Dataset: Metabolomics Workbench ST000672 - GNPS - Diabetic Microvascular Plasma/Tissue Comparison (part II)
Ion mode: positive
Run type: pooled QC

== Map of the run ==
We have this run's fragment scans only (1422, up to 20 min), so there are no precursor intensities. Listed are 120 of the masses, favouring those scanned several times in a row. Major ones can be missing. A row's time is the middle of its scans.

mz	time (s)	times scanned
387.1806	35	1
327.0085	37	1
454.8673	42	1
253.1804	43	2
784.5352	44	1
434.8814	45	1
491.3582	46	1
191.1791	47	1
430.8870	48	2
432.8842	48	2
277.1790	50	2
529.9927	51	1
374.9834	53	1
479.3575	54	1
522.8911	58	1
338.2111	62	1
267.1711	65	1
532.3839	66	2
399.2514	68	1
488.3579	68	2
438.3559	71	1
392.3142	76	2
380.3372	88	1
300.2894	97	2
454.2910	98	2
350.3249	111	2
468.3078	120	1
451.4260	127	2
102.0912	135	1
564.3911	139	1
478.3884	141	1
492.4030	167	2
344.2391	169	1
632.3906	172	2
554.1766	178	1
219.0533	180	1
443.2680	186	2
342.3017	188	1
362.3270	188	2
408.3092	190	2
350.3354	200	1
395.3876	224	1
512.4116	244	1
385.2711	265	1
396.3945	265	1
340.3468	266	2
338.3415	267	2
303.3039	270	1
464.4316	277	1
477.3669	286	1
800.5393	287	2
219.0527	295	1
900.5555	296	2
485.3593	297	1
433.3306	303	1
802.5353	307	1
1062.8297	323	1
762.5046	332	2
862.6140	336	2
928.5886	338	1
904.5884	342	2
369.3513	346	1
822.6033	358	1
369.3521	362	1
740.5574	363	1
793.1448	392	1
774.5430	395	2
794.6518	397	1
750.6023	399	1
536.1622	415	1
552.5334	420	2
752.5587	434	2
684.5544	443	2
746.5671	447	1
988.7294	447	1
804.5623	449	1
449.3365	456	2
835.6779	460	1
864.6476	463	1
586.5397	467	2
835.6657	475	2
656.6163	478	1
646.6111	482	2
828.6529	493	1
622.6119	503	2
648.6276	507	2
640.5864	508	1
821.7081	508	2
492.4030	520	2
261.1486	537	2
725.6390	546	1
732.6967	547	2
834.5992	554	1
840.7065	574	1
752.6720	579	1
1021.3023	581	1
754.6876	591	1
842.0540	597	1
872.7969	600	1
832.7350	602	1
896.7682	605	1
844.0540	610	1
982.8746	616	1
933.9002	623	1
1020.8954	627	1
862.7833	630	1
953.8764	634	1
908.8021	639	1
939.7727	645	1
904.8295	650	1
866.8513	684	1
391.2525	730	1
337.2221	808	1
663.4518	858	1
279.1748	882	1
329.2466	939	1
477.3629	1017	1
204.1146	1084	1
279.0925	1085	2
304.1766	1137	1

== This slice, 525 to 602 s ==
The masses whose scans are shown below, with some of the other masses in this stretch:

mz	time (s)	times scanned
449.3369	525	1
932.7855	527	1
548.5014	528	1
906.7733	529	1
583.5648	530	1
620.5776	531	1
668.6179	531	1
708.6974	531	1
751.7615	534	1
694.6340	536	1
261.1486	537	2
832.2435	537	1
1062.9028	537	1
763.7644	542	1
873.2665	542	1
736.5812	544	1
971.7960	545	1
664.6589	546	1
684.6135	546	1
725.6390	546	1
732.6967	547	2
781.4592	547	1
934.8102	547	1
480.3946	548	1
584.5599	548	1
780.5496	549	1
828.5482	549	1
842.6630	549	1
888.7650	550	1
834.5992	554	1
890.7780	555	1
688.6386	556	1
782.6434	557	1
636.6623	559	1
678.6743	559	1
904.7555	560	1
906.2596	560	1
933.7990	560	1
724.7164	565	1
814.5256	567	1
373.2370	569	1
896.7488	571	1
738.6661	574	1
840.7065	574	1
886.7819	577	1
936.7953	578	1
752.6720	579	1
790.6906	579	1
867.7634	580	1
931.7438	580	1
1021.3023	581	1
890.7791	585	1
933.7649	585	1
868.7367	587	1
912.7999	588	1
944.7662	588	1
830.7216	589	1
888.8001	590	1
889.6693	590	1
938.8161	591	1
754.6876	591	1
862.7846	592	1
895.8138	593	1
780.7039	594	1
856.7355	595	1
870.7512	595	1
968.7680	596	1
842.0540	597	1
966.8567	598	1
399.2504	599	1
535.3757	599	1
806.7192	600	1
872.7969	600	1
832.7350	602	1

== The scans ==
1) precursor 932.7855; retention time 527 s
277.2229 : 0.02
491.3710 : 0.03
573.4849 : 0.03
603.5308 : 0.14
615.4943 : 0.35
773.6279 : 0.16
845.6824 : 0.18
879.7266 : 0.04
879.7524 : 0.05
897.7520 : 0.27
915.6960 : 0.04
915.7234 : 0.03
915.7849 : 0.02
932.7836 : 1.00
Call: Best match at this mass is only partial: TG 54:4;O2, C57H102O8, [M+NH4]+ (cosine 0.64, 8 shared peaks). No confident formula. Losses from the precursor: H2O + NH3 to 897.7520.

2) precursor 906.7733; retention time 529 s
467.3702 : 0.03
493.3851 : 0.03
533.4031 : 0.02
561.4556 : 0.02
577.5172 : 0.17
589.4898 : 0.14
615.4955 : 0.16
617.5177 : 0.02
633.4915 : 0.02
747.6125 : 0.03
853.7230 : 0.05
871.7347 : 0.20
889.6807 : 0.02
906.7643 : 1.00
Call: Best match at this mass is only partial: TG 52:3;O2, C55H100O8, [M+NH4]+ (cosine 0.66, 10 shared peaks). No confident formula. Losses from the precursor: H2O + NH3 to 871.7347.

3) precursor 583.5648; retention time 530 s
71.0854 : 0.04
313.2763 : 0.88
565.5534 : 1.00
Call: Ion formula C37H75O4+; adduct and structure open. (p = 1.00). Likely class: Glycerolipids.
Fragment ions:
  m/z 565.5534 C37H73O3+ (loss of H2O)

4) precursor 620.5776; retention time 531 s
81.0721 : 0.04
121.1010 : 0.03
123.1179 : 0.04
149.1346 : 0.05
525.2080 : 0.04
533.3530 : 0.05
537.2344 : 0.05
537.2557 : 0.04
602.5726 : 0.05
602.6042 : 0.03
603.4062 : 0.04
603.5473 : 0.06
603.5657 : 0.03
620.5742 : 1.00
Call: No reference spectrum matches. No confident formula. Low-mass fragments fit 123.1179 C9H15+, 121.1010 C9H13+.

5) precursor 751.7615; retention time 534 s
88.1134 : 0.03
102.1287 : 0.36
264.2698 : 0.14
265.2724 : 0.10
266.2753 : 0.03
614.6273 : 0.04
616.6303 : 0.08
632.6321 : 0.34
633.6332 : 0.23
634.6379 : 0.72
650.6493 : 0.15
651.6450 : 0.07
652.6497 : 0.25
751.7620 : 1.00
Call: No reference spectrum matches. Tentative formulas, best first: C48H99N2O3+, score 0.18. Low-mass fragments fit 102.1287 C6H16N+.

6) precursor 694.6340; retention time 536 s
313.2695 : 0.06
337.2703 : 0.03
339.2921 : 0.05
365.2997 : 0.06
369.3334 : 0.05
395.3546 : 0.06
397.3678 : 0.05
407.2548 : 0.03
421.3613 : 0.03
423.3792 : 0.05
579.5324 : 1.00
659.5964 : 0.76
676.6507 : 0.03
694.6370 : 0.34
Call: Likely formula C43H80O5 ([M+NH4]+, ion C43H84NO5+). (p = 0.95). Likely class: Glycerolipids.
Fragment ions:
  m/z 395.3546 C25H47O3+
  m/z 397.3678 C25H49O3+
  m/z 579.5324 C37H71O4+ (loss of C6H13NO)
  m/z 659.5964 C43H79O4+ (loss of H2O + NH3)
  m/z 694.6370 C43H84NO5+ precursor

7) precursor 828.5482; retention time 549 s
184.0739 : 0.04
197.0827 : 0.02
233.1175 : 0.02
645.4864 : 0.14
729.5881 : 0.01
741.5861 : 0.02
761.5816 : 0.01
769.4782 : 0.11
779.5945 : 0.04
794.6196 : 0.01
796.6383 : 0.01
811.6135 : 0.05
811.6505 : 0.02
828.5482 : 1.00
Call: Tentatively the lipid PC O-38:7;O (C46H80NO8P, [M+Na]+). (p = 0.61).
Fragment ions:
  m/z 233.1175 C14H17O3+
  m/z 769.4782 C43H71NaO8P+ (loss of C3H9N)
  m/z 828.5482 C46H80NNaO8P+ precursor

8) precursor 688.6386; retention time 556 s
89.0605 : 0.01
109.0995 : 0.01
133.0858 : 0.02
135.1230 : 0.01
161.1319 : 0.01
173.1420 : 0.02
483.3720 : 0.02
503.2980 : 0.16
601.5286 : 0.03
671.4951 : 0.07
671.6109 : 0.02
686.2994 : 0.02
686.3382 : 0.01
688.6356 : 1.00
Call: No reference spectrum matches. No confident formula. Low-mass fragments fit 89.0605 C4H9O2+.

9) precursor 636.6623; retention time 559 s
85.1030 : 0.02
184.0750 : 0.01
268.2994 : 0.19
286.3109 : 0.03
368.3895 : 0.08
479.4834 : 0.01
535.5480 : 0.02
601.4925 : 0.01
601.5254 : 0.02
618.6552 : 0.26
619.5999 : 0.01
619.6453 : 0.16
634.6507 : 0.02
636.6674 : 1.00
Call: Likely formula C42H85NO2 ([M+H]+, ion C42H86NO2+). (p = 0.95).
Chance of each structure for C42H85NO2 [M+H]+:
  N-[(2S,3R)-3-hydroxyoctadecan-2-yl]tetracosanamide, CCCCCCCCCCCCCCCCCCCCCCCC(=O)NC(C)C(O)CCCCCCCCCCCCCCC: 52%
  N-(1-hydroxyoctadecan-2-yl)tetracosanamide, CCCCCCCCCCCCCCCCCCCCCCCC(=O)NC(CO)CCCCCCCCCCCCCCCC: 5%
  none of these: 43%
Fragment ions:
  m/z 268.2994 C18H38N+
  m/z 286.3109 C18H40NO+
  m/z 368.3895 C24H50NO+
  m/z 479.4834 C32H63O2+ (loss of C10H23N)
  m/z 535.5480 C36H71O2+ (loss of C6H15N)
  m/z 618.6552 C42H84NO+ (loss of H2O)
  m/z 636.6674 C42H86NO2+ precursor

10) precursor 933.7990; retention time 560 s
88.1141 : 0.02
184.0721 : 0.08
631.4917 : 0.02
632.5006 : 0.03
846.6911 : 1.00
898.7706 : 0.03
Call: Likely formula C53H106NO8P ([M+NH4]+, ion C53H110N2O8P+). (p = 0.76). Likely class: Glycerophospholipids.
Fragment ions:
  m/z 846.6911 C48H97NO8P+ (loss of C5H13N)

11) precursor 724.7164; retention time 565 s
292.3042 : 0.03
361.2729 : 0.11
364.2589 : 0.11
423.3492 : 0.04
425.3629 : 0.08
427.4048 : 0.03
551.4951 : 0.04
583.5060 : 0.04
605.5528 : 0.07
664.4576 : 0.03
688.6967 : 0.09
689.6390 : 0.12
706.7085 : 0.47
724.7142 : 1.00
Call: Tentative composition C46H94NO4+. (p = 0.82). Likely class: Sphingolipids.
Fragment ions:
  m/z 688.6967 C46H90NO2+ (loss of 2 H2O)
  m/z 706.7085 C46H92NO3+ (loss of H2O)
  m/z 724.7142 C46H94NO4+ precursor

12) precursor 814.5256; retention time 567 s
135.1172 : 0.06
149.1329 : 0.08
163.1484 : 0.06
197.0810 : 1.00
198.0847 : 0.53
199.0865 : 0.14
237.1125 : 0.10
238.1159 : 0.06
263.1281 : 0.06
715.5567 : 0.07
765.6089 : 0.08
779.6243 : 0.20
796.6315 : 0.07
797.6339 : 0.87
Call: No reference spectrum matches. No confident formula. Low-mass fragments fit 163.1484 C12H19+, 149.1329 C11H17+, 135.1172 C10H15+.

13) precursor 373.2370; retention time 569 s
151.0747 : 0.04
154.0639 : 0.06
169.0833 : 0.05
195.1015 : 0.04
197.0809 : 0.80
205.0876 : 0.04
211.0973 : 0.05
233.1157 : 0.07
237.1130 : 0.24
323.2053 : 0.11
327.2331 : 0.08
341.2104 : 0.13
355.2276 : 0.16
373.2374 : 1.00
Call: Ion formula C23H33O4+; adduct and structure open. (p = 0.98).
Fragment ions:
  m/z 151.0747 C9H11O2+
  m/z 195.1015 C11H15O3+ (loss of C12H18O)
  m/z 197.0809 C10H13O4+ (loss of C13H20)
  m/z 211.0973 C11H15O4+ (loss of C12H18)
  m/z 237.1130 C13H17O4+ (loss of C10H16)
  m/z 327.2331 C22H31O2+ (loss of CH2O2)
  m/z 341.2104 C22H29O3+ (loss of CH4O)
  m/z 355.2276 C23H31O3+ (loss of H2O)
  m/z 373.2374 C23H33O4+ precursor

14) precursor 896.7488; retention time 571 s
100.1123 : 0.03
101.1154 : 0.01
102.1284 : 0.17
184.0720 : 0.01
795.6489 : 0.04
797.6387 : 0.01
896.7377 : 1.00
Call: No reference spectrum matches. No confident formula. Low-mass fragments fit 102.1284 C6H16N+, 100.1123 C6H14N+.

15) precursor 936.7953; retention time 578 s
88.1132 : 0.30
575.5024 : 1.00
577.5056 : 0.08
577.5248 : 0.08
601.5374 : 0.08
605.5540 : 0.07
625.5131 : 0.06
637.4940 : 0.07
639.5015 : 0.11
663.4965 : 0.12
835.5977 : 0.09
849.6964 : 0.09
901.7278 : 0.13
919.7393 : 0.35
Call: Tentative composition C60H106NO6+. A better scan would help confirm this. (p = 0.75).
Fragment ions:
  m/z 575.5024 C37H67O4+
  m/z 639.5015 C41H67O5+
  m/z 849.6964 C55H93O6+ (loss of C5H13N)

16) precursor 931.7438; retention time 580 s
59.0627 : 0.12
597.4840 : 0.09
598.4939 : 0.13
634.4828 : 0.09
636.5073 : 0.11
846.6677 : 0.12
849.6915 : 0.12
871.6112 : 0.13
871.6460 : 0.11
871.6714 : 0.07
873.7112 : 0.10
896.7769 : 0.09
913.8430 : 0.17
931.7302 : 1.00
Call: Tentative composition C59H99N2O6+. Another ion of the same compound would help confirm this.

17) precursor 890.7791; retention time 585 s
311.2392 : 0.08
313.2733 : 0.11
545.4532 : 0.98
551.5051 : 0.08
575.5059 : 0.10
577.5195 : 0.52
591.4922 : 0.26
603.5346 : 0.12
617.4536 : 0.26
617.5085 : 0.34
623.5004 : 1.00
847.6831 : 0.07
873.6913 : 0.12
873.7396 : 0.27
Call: Tentative composition C55H104NO7+. A better scan would help confirm this.

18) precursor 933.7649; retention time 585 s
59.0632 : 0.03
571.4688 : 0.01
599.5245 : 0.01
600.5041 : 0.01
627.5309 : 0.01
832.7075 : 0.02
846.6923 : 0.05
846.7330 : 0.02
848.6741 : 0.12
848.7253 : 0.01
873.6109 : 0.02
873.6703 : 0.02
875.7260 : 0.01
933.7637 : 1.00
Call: Tentative composition C59H101N2O6+. Another ion of the same compound would help confirm this. (p = 0.69).
Fragment ions:
  m/z 599.5245 C36H71O6+
  m/z 627.5309 C36H71N2O6+
  m/z 832.7075 C54H92N2O4+•
  m/z 846.6923 C55H92NO5+ (loss of C4H9NO)
  m/z 846.7330 C56H96NO4+ (loss of C3H5NO2)
  m/z 848.6741 C54H90NO6+ (loss of C5H11N)
  m/z 875.7260 C56H95N2O5+ (loss of C3H6O)
  m/z 933.7637 C59H101N2O6+ precursor

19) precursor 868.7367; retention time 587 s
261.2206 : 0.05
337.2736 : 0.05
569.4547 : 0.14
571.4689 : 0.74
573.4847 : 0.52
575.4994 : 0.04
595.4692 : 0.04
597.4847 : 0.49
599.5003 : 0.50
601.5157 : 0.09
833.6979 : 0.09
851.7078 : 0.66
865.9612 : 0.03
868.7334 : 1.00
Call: Lipid: TG 52:6 (C55H94O6, [M+NH4]+). Only the total of carbons and double bonds is known.
Fragment ions:
  m/z 261.2206 C18H29O+
  m/z 337.2736 C21H37O3+
  m/z 569.4547 C37H61O4+
  m/z 571.4689 C37H63O4+
  m/z 573.4847 C37H65O4+
  m/z 595.4692 C39H63O4+
  m/z 597.4847 C39H65O4+
  m/z 599.5003 C39H67O4+
  m/z 601.5157 C39H69O4+
  m/z 833.6979 C55H93O5+ (loss of H2O + NH3)
  m/z 851.7078 C55H95O6+ (loss of NH3)
  m/z 868.7334 C55H98NO6+ precursor

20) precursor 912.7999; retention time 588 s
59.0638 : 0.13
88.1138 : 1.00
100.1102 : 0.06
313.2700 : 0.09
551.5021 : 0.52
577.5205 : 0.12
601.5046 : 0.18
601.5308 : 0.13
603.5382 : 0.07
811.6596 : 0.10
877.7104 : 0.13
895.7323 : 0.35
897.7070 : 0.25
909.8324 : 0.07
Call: Tentative composition C58H106NO6+.

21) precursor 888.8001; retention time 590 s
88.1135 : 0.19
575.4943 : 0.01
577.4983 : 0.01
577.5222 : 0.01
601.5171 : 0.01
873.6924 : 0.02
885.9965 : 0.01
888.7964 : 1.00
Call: Ion formula C56H106NO6+; adduct and structure open. A better scan would help confirm this.

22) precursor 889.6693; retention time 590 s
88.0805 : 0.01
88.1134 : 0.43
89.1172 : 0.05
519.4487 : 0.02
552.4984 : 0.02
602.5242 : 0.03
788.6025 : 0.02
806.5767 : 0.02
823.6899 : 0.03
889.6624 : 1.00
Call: Elutes with scan 19, and together they fit one molecule, C55H94O6, as [M+NH4]+ there and [M+K]+ here. That would make the ion C55H94KO6+.

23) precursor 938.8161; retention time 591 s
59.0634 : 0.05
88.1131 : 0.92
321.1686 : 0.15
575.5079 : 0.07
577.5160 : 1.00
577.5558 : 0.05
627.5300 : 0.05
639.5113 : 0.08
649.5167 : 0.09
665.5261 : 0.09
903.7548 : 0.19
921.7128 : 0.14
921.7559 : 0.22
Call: Tentative composition C60H108NO6+. (p = 0.73).
Fragment ions:
  m/z 321.1686 C18H25O5+
  m/z 577.5160 C37H69O4+
  m/z 577.5558 C38H73O3+

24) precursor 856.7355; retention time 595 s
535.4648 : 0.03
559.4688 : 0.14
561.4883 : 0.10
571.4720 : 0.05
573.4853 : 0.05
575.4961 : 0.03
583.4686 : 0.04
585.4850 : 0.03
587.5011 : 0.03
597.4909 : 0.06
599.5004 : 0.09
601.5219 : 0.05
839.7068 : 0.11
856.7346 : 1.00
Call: triacylglycerol; TG 51:5; C54H94O6; [M+NH4]+. Sum composition; the individual chains are not resolved.
Fragment ions:
  m/z 559.4688 C36H63O4+
  m/z 561.4883 C36H65O4+
  m/z 571.4720 C37H63O4+
  m/z 573.4853 C37H65O4+
  m/z 585.4850 C38H65O4+
  m/z 587.5011 C38H67O4+
  m/z 597.4909 C39H65O4+
  m/z 599.5004 C39H67O4+
  m/z 601.5219 C39H69O4+
  m/z 856.7346 C54H98NO6+ precursor

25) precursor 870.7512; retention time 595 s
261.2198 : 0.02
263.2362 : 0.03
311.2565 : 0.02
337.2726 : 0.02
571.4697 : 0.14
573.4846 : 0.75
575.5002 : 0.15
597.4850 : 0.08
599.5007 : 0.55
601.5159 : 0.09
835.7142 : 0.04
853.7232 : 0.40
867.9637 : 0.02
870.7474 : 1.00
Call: Lipid: TG 52:5 (C55H96O6, [M+NH4]+). Only the total of carbons and double bonds is known.
Fragment ions:
  m/z 263.2362 C18H31O+
  m/z 571.4697 C37H63O4+
  m/z 573.4846 C37H65O4+
  m/z 575.5002 C37H67O4+
  m/z 597.4850 C39H65O4+
  m/z 599.5007 C39H67O4+
  m/z 601.5159 C39H69O4+
  m/z 835.7142 C55H95O5+ (loss of H2O + NH3)
  m/z 853.7232 C55H97O6+ (loss of NH3)
  m/z 870.7474 C55H100NO6+ precursor

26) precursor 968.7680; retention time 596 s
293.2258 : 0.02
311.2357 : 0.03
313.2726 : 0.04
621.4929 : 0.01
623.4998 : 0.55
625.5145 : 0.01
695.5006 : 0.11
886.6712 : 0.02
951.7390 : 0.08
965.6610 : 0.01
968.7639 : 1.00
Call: [M+NH4]+ of TG 60:12, C63H98O6 (rule-based lipid annotation).
Fragment ions:
  m/z 293.2258 C22H29+
  m/z 311.2357 C22H31O+
  m/z 313.2726 C19H37O3+
  m/z 623.4998 C41H67O4+
  m/z 695.5006 C47H67O4+
  m/z 951.7390 C63H99O6+ (loss of NH3)
  m/z 968.7639 C63H102NO6+ precursor

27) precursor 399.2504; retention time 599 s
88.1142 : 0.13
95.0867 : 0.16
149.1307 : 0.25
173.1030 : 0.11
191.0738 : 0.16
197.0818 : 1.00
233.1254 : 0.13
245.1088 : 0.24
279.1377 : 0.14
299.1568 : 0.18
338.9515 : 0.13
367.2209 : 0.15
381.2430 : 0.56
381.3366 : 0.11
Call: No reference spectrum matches. No confident formula. Losses from the precursor: H2O to 381.2430. Low-mass fragments fit 95.0867 C7H11+.

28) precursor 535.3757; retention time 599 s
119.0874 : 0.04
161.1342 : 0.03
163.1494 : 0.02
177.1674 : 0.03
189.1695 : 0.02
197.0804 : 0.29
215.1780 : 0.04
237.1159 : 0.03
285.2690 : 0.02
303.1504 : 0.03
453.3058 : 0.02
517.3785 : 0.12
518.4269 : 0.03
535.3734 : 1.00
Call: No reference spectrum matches. No confident formula. Low-mass fragments fit 163.1494 C12H19+.

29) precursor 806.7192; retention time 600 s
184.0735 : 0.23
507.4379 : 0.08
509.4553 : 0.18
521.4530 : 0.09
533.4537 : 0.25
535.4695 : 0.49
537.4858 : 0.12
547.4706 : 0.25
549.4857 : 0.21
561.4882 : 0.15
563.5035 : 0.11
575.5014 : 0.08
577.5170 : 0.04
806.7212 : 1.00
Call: [M+NH4]+ of TG 47:2, C50H92O6 (rule-based lipid annotation). Sum composition; the individual chains are not resolved.
Fragment ions:
  m/z 507.4379 C32H59O4+
  m/z 509.4553 C32H61O4+
  m/z 533.4537 C34H61O4+
  m/z 535.4695 C34H63O4+
  m/z 537.4858 C34H65O4+
  m/z 547.4706 C35H63O4+
  m/z 549.4857 C35H65O4+
  m/z 561.4882 C36H65O4+
  m/z 563.5035 C36H67O4+
  m/z 575.5014 C37H67O4+
  m/z 577.5170 C37H69O4+
  m/z 806.7212 C50H96NO6+ precursor

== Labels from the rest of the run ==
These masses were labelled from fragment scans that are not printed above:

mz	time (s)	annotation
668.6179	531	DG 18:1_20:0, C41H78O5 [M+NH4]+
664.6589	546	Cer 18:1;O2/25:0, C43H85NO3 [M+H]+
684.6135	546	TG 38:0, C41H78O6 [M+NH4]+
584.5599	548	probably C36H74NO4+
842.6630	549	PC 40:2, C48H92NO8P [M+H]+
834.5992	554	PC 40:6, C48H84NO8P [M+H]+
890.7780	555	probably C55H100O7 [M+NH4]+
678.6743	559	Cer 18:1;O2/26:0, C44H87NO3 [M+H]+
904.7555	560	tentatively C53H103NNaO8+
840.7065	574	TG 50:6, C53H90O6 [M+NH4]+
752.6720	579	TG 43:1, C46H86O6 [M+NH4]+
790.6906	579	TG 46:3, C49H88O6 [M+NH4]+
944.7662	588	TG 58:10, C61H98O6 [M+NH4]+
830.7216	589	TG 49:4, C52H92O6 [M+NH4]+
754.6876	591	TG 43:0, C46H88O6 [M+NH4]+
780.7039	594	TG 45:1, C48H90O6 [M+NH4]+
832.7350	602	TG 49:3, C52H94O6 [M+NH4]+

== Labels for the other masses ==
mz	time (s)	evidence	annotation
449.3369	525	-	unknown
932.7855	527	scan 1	unknown
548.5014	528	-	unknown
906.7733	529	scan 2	unknown
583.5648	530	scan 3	C37H75O4+
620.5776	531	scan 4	unknown
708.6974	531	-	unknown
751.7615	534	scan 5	unknown
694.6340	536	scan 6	probably C43H80O5 [M+NH4]+
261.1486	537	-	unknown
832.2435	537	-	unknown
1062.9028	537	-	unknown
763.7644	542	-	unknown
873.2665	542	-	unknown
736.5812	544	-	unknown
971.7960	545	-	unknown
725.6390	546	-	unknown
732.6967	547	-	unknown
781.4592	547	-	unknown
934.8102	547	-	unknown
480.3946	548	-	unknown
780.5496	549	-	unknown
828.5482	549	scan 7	tentatively PC O-38:7;O, C46H80NO8P [M+Na]+
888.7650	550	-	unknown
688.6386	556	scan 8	unknown
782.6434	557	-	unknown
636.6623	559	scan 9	probably C42H85NO2 [M+H]+
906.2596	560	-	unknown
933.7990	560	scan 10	probably C53H106NO8P [M+NH4]+
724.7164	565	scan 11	tentatively C46H94NO4+
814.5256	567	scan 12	unknown
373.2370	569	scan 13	C23H33O4+
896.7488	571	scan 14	unknown
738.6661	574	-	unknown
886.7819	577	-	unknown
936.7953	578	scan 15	tentatively C60H106NO6+
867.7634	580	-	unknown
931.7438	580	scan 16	tentatively C59H99N2O6+
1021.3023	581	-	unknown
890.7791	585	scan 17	tentatively C55H104NO7+
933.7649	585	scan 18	tentatively C59H101N2O6+
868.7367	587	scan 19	TG 52:6, C55H94O6 [M+NH4]+
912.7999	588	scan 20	tentatively C58H106NO6+
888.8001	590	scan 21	probably C56H106NO6+
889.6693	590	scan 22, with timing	probably [M+K]+ of the molecule that gives 868.7367 (TG 52:6)
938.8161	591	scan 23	tentatively C60H108NO6+
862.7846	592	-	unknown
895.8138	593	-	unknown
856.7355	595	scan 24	TG 51:5, C54H94O6 [M+NH4]+
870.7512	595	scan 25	TG 52:5, C55H96O6 [M+NH4]+
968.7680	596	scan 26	TG 60:12, C63H98O6 [M+NH4]+
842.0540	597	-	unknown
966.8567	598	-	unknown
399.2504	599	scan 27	unknown
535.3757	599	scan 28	unknown
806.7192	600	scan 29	TG 47:2, C50H92O6 [M+NH4]+
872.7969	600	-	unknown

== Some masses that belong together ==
- At 587 s, 2 masses probably come from one molecule, TG 52:6 (C55H94O6): 868.7367 [M+NH4]+ and 889.6693 [M+K]+.